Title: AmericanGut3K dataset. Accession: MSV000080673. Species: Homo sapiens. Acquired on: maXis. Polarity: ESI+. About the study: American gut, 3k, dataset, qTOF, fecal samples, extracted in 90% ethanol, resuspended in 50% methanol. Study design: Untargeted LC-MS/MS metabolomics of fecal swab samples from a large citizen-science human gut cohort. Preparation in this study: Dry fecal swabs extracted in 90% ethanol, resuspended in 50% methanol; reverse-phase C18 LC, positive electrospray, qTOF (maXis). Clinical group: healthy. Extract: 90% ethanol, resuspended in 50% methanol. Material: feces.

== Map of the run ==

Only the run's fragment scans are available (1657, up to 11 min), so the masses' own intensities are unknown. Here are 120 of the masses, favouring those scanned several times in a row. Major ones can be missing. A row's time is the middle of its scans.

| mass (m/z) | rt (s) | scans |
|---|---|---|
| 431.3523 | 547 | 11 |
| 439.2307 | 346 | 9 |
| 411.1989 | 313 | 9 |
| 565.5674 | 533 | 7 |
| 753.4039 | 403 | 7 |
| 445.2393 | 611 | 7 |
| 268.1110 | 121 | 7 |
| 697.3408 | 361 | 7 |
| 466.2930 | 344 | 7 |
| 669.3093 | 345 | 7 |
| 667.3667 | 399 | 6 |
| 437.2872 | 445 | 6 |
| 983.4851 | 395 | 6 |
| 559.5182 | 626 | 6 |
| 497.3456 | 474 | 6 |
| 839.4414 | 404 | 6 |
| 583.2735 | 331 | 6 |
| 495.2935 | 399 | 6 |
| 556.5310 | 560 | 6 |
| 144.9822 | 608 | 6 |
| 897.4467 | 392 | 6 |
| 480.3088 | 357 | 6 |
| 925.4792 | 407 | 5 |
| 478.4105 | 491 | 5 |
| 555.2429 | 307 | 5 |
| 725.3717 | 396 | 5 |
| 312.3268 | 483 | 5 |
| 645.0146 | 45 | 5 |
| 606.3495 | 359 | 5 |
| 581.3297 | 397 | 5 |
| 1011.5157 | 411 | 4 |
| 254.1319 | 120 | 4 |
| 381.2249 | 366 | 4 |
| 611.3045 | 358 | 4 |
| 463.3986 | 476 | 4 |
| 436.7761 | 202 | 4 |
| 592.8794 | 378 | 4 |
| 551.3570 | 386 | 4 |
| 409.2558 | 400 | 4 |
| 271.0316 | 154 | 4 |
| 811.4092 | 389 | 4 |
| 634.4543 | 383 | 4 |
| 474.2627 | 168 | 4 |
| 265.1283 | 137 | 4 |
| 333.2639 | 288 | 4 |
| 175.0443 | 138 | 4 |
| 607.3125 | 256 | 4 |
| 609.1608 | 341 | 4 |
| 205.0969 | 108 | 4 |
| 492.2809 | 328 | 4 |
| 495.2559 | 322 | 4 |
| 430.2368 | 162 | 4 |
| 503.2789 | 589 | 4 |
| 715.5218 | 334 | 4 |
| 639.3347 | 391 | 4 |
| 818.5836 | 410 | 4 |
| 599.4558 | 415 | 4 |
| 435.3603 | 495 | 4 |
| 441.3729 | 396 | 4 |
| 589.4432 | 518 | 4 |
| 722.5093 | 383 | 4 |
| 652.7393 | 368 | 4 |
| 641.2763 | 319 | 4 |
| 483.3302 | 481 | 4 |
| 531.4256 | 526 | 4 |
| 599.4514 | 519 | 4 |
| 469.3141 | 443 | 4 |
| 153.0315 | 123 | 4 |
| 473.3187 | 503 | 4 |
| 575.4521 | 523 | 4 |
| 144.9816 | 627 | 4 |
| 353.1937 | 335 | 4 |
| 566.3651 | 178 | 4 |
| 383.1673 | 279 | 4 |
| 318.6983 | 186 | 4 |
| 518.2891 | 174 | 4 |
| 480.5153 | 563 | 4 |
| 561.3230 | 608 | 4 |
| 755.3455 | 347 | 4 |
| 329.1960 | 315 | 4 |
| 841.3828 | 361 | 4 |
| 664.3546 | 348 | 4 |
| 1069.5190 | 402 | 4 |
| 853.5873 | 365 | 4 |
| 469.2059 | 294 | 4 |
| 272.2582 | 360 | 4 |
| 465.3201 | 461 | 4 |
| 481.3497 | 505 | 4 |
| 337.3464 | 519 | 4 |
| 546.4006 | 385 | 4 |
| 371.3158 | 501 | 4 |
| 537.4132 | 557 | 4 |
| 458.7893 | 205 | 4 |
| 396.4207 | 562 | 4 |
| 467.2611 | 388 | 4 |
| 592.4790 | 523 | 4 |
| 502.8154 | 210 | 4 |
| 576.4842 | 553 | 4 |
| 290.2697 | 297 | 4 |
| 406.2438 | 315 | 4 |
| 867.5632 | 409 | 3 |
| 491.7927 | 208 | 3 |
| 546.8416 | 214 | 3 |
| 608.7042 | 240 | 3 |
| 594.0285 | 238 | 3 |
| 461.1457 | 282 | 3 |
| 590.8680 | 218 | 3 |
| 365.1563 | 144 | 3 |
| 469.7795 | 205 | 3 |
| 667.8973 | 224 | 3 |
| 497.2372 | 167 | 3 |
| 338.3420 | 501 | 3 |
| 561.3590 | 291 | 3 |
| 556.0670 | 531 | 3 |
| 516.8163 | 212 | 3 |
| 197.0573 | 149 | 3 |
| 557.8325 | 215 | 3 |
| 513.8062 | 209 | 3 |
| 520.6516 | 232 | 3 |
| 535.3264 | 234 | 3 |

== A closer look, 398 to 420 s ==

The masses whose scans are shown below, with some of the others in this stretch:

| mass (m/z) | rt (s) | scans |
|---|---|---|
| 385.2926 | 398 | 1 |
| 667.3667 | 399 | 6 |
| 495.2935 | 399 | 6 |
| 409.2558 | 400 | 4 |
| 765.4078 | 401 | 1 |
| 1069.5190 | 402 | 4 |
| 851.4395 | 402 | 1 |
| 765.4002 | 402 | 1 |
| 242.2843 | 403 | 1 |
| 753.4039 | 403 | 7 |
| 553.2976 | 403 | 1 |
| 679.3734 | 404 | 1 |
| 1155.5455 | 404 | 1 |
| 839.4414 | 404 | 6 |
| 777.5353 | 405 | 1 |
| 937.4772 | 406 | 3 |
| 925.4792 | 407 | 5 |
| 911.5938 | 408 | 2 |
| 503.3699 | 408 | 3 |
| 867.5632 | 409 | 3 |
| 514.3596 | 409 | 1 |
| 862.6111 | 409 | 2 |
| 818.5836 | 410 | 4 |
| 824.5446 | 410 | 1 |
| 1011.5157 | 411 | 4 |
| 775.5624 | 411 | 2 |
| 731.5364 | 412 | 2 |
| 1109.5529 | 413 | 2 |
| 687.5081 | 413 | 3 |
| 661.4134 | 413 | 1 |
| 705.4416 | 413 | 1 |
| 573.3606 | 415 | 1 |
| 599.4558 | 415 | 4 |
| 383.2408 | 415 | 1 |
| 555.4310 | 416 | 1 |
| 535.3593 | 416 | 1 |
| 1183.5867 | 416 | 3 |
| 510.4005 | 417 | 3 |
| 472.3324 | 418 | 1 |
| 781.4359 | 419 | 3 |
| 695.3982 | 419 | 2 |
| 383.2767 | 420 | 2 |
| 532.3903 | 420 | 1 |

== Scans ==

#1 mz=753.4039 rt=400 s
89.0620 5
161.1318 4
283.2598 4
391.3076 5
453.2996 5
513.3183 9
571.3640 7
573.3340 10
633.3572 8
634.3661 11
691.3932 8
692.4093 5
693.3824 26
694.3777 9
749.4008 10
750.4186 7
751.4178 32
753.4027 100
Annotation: Neutral losses: C2H4O2 to 693.3824. Low-mass fragments fit 161.1318 C12H17+. No formula scored well. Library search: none.

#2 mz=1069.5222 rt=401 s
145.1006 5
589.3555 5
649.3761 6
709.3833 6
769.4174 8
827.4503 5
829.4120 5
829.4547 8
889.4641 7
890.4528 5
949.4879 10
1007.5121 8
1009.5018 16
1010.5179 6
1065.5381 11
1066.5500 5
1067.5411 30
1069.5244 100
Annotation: Best ion formula, uncertain: C51H82NaO22+. This scan alone may not settle the call.
Assigned peaks:
  145.1006 C11H13+
  709.3833 C30H61O18+
  829.4120 C39H66NaO17+
  890.4528 C43H70O19+•
  1007.5121 C50H80NaO19+ (CH2O3 lost)
  1069.5244 precursor

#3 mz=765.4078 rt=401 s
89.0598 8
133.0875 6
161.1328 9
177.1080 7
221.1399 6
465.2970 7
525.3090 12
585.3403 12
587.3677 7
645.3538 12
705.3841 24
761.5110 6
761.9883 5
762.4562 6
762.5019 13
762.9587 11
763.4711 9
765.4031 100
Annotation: Neutral losses: C2H4O2 to 705.3841, C6H12O6 to 585.3403. Low-mass fragments fit 161.1328 C12H17+, 89.0598 C4H9O2+. No formula scored well. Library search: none.

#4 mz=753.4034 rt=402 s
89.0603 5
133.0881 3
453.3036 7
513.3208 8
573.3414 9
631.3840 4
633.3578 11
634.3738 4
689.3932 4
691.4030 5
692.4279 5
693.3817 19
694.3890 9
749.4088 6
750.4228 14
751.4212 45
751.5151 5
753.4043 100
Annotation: Neutral losses: C2H4O2 to 693.3817, C6H12O6 to 573.3414. Low-mass fragments fit 89.0603 C4H9O2+. No formula scored well. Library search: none.

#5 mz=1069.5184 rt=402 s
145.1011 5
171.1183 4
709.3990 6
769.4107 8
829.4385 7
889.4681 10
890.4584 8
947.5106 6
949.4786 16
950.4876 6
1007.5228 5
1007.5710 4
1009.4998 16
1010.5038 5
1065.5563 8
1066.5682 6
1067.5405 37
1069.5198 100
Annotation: Best ion formula, uncertain: C51H82NaO22+. This scan alone may not settle the call.
Assigned peaks:
  145.1011 C11H13+
  769.4107 C41H62NaO12+
  890.4584 C45H71NaO16+•
  1007.5228 C50H80NaO19+ (CH2O3 lost)
  1069.5198 precursor

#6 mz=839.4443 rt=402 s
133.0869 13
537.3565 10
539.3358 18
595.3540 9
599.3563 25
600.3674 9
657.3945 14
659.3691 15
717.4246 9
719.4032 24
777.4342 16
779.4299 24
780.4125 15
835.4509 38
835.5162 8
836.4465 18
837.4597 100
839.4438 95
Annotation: Best ion formula, uncertain: C41H68NaO16+. This scan alone may not settle the call.

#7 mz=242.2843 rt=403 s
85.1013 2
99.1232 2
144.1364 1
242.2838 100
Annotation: Ion formula C16H36N+; adduct and structure open.

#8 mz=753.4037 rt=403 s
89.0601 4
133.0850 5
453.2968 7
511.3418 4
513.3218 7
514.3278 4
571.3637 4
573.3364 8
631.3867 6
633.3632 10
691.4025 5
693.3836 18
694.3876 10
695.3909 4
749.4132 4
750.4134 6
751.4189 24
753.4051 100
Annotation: Neutral losses: C2H4O2 to 693.3836, C6H12O6 to 573.3364. Low-mass fragments fit 89.0601 C4H9O2+. No formula scored well. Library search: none.

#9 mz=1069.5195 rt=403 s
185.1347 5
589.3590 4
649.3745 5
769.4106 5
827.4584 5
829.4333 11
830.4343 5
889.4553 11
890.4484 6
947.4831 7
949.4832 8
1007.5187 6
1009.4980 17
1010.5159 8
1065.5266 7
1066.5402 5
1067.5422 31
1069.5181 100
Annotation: Best ion formula, uncertain: C51H82NaO22+.
Assigned peaks:
  589.3590 C30H53O11+
  769.4106 C41H62NaO12+
  889.4553 C45H70NaO16+
  949.4832 C49H73O18+
  1007.5187 C50H80NaO19+ (CH2O3 lost)
  1069.5181 precursor

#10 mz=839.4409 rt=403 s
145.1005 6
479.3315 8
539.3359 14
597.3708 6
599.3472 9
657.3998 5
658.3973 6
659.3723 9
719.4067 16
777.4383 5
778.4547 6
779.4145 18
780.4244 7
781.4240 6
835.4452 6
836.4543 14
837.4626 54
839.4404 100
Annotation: Best ion formula, uncertain: C41H68NaO16+. This scan alone may not settle the call.

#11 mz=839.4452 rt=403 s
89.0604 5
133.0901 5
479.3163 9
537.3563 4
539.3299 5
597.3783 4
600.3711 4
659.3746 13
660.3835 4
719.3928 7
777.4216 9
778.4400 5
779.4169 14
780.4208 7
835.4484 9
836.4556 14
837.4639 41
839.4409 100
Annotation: Best ion formula, uncertain: C41H68NaO16+. This scan alone may not settle the call.

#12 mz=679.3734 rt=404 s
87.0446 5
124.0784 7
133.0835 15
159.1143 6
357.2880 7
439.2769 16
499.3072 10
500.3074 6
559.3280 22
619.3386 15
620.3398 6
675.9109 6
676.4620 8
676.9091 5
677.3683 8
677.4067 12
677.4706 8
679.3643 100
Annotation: Neutral losses: C6H12O6 to 499.3072. Low-mass fragments fit 87.0446 C4H7O2+. No formula scored well. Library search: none.

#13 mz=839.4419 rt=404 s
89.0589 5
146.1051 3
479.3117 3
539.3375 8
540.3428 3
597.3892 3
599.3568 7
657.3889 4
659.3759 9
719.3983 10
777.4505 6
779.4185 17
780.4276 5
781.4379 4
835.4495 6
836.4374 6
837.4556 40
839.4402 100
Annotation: Best ion formula, uncertain: C41H68NaO16+. This scan alone may not settle the call.

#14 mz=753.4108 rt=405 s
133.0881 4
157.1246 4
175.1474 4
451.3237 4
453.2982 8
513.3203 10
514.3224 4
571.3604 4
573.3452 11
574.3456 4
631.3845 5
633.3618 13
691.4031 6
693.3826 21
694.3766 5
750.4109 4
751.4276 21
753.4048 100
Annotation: Neutral losses: C6H12O6 to 573.3452. No formula scored well. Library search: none.

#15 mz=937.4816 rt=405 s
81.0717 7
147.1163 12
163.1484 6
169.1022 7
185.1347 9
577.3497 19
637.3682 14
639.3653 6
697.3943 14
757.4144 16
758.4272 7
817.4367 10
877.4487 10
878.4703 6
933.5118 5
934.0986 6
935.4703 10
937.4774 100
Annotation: Best ion formula, uncertain: C46H74NaO18+. This scan alone may not settle the call.
Assigned peaks:
  147.1163 C11H15+
  163.1484 C12H19+
  577.3497 C34H50NaO6+
  637.3682 C36H54NaO8+
  757.4144 C40H62NaO12+
  877.4487 C44H70NaO16+ (C2H4O2 lost)

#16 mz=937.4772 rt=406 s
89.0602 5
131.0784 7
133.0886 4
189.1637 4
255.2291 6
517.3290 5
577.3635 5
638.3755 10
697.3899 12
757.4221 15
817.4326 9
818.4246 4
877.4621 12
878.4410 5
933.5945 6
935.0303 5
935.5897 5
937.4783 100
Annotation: Best ion formula, uncertain: C46H74NaO18+. This scan alone may not settle the call.

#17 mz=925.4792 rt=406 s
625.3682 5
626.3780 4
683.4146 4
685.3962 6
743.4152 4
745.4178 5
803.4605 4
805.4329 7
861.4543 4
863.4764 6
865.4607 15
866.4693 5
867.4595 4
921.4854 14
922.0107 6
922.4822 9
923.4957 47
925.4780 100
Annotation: Best ion formula, uncertain: C45H74NaO18+. This scan alone may not settle the call.

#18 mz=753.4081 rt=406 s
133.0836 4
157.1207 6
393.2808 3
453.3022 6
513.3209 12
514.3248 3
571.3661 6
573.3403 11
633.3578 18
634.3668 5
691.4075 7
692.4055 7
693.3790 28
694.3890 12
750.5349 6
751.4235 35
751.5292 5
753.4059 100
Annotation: Neutral losses: C6H12O6 to 573.3403. No formula scored well. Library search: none.

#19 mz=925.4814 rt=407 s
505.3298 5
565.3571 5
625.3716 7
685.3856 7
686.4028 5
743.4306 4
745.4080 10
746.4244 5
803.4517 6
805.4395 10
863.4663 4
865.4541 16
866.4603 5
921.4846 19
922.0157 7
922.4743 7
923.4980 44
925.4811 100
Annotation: Best ion formula, uncertain: C45H74NaO18+. This scan alone may not settle the call.

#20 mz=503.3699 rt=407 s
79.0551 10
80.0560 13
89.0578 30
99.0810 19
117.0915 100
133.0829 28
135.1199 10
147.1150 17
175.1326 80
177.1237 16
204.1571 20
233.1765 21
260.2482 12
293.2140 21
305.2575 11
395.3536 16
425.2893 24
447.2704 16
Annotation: Best ion formula, uncertain: C31H51O5+. This scan alone may not settle the call.

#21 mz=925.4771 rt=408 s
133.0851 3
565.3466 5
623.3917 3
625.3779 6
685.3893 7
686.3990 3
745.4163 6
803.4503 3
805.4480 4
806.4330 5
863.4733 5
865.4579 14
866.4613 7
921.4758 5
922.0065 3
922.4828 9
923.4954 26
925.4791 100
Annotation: Best ion formula, uncertain: C45H74NaO18+.
Assigned peaks:
  565.3466 C33H50NaO6+
  623.3917 C36H56NaO7+
  685.3893 C37H58NaO10+
  686.3990 C37H59NaO10+•
  803.4503 C42H68NaO13+
  806.4330 C39H66O17+•
  863.4733 C44H72NaO15+ (CH2O3 lost)
  925.4791 precursor

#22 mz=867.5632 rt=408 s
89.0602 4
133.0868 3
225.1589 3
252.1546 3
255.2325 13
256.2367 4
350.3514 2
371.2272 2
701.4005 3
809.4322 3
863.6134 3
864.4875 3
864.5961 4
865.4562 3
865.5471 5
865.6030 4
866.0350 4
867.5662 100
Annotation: Best ion formula, uncertain: C42H84NaO16+. Another ion of the same compound would help confirm this.

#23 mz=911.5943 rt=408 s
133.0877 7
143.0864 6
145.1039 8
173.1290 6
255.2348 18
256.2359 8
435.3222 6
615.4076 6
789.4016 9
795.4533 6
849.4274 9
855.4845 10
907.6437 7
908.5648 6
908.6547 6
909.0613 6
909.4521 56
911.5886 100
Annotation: Best ion formula, uncertain: C62H80NaO4+. Another ion of the same compound would help confirm this.

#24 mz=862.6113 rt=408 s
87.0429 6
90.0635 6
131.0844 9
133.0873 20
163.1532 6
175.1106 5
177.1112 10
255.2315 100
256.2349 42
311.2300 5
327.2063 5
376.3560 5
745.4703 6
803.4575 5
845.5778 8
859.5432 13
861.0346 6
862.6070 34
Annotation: Tentatively CCCCCCCCCCCCCC(=O)OCCOCCOCCOCCOCCOCCOCCOCCOCCOCCOCCOCCOCCOCCO or a related isomer (C42H84O16, [M+NH4]+). This scan alone may not settle the call.
Assigned peaks:
  87.0429 C4H7O2+
  131.0844 C10H11+
  175.1106 C12H15O+
  255.2315 C16H31O2+
  376.3560 C25H46NO+
  845.5778 C42H85O16+ (NH3 lost)
  862.6070 precursor

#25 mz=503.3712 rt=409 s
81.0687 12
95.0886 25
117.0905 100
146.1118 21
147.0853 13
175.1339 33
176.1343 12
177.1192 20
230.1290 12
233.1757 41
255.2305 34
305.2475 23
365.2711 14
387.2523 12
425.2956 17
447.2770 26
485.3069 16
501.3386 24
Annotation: Best ion formula, uncertain: C31H51O5+. This scan alone may not settle the call.

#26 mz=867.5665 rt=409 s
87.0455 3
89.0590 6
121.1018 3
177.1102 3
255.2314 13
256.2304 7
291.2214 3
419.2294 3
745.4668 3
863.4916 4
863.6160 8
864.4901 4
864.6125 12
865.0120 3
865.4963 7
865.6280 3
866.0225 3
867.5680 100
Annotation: Elutes with scan 24, and together they fit one molecule, C42H84O16, as [M+NH4]+ there and [M+Na]+ here. So this ion is probably C42H84NaO16+.

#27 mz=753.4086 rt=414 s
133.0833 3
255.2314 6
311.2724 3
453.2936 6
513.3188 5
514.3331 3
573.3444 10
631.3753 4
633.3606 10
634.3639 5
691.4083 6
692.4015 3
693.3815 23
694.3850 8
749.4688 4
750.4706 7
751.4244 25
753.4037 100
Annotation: Neutral losses: C6H12O6 to 573.3444. No formula scored well. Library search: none.

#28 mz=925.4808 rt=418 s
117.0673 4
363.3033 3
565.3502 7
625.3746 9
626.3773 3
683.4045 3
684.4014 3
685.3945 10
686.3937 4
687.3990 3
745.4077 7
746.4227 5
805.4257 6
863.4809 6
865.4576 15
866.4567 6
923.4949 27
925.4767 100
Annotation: Best ion formula, uncertain: C45H74NaO18+. This scan alone may not settle the call.
Assigned peaks:
  565.3502 C33H50NaO6+
  745.4077 C39H62NaO12+
  746.4227 C39H63NaO12+•
  866.4567 C43H71NaO16+•
  925.4767 precursor

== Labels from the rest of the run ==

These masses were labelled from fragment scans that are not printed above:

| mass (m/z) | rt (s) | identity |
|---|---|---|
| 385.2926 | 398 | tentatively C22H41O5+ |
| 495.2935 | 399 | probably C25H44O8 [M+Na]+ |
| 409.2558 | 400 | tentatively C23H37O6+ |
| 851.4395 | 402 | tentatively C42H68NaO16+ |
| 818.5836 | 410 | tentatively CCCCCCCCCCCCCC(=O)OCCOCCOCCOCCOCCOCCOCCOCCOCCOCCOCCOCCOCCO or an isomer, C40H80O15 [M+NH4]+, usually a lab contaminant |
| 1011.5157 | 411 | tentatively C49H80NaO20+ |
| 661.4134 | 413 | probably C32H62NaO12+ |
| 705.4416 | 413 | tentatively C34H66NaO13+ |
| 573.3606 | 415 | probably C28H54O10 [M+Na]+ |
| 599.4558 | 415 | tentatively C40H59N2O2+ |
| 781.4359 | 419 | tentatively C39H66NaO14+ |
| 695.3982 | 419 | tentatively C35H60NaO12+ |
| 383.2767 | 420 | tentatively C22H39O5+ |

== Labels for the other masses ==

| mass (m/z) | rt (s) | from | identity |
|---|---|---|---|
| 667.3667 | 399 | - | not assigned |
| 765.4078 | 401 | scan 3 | not assigned |
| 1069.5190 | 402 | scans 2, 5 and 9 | tentatively C51H82NaO22+ |
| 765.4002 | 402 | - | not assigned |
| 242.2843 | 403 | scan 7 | probably C16H36N+ |
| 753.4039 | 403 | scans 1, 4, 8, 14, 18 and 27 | not assigned |
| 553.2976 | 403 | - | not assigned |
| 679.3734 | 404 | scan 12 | not assigned |
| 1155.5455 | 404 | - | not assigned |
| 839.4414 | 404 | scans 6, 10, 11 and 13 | tentatively C41H68NaO16+ |
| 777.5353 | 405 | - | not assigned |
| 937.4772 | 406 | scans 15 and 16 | tentatively C46H74NaO18+ |
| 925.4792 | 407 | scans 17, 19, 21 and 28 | tentatively C45H74NaO18+ |
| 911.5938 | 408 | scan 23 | tentatively C62H80NaO4+ |
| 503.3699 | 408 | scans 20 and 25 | tentatively C31H51O5+ |
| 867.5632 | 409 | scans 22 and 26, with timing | probably [M+Na]+ of the molecule that gives 862.6111 (C42H84O16), usually a lab contaminant |
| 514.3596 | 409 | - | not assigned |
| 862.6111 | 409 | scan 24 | tentatively CCCCCCCCCCCCCC(=O)OCCOCCOCCOCCOCCOCCOCCOCCOCCOCCOCCOCCOCCOCCO or an isomer, C42H84O16 [M+NH4]+, usually a lab contaminant |
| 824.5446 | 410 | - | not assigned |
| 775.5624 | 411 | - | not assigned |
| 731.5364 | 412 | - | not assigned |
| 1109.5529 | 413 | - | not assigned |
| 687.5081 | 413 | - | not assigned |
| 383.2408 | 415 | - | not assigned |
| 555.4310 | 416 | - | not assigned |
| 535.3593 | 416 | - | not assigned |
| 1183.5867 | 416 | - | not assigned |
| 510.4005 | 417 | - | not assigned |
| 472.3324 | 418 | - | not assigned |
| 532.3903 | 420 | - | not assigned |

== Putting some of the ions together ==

- At 409 s, 2 masses probably come from one molecule, tentatively CCCCCCCCCCCCCC(=O)OCCOCCOCCOCCOCCOCCOCCOCCOCCOCCOCCOCCOCCOCCO or an isomer (C42H84O16), usually a lab contaminant: 862.6111 [M+NH4]+ and 867.5632 [M+Na]+.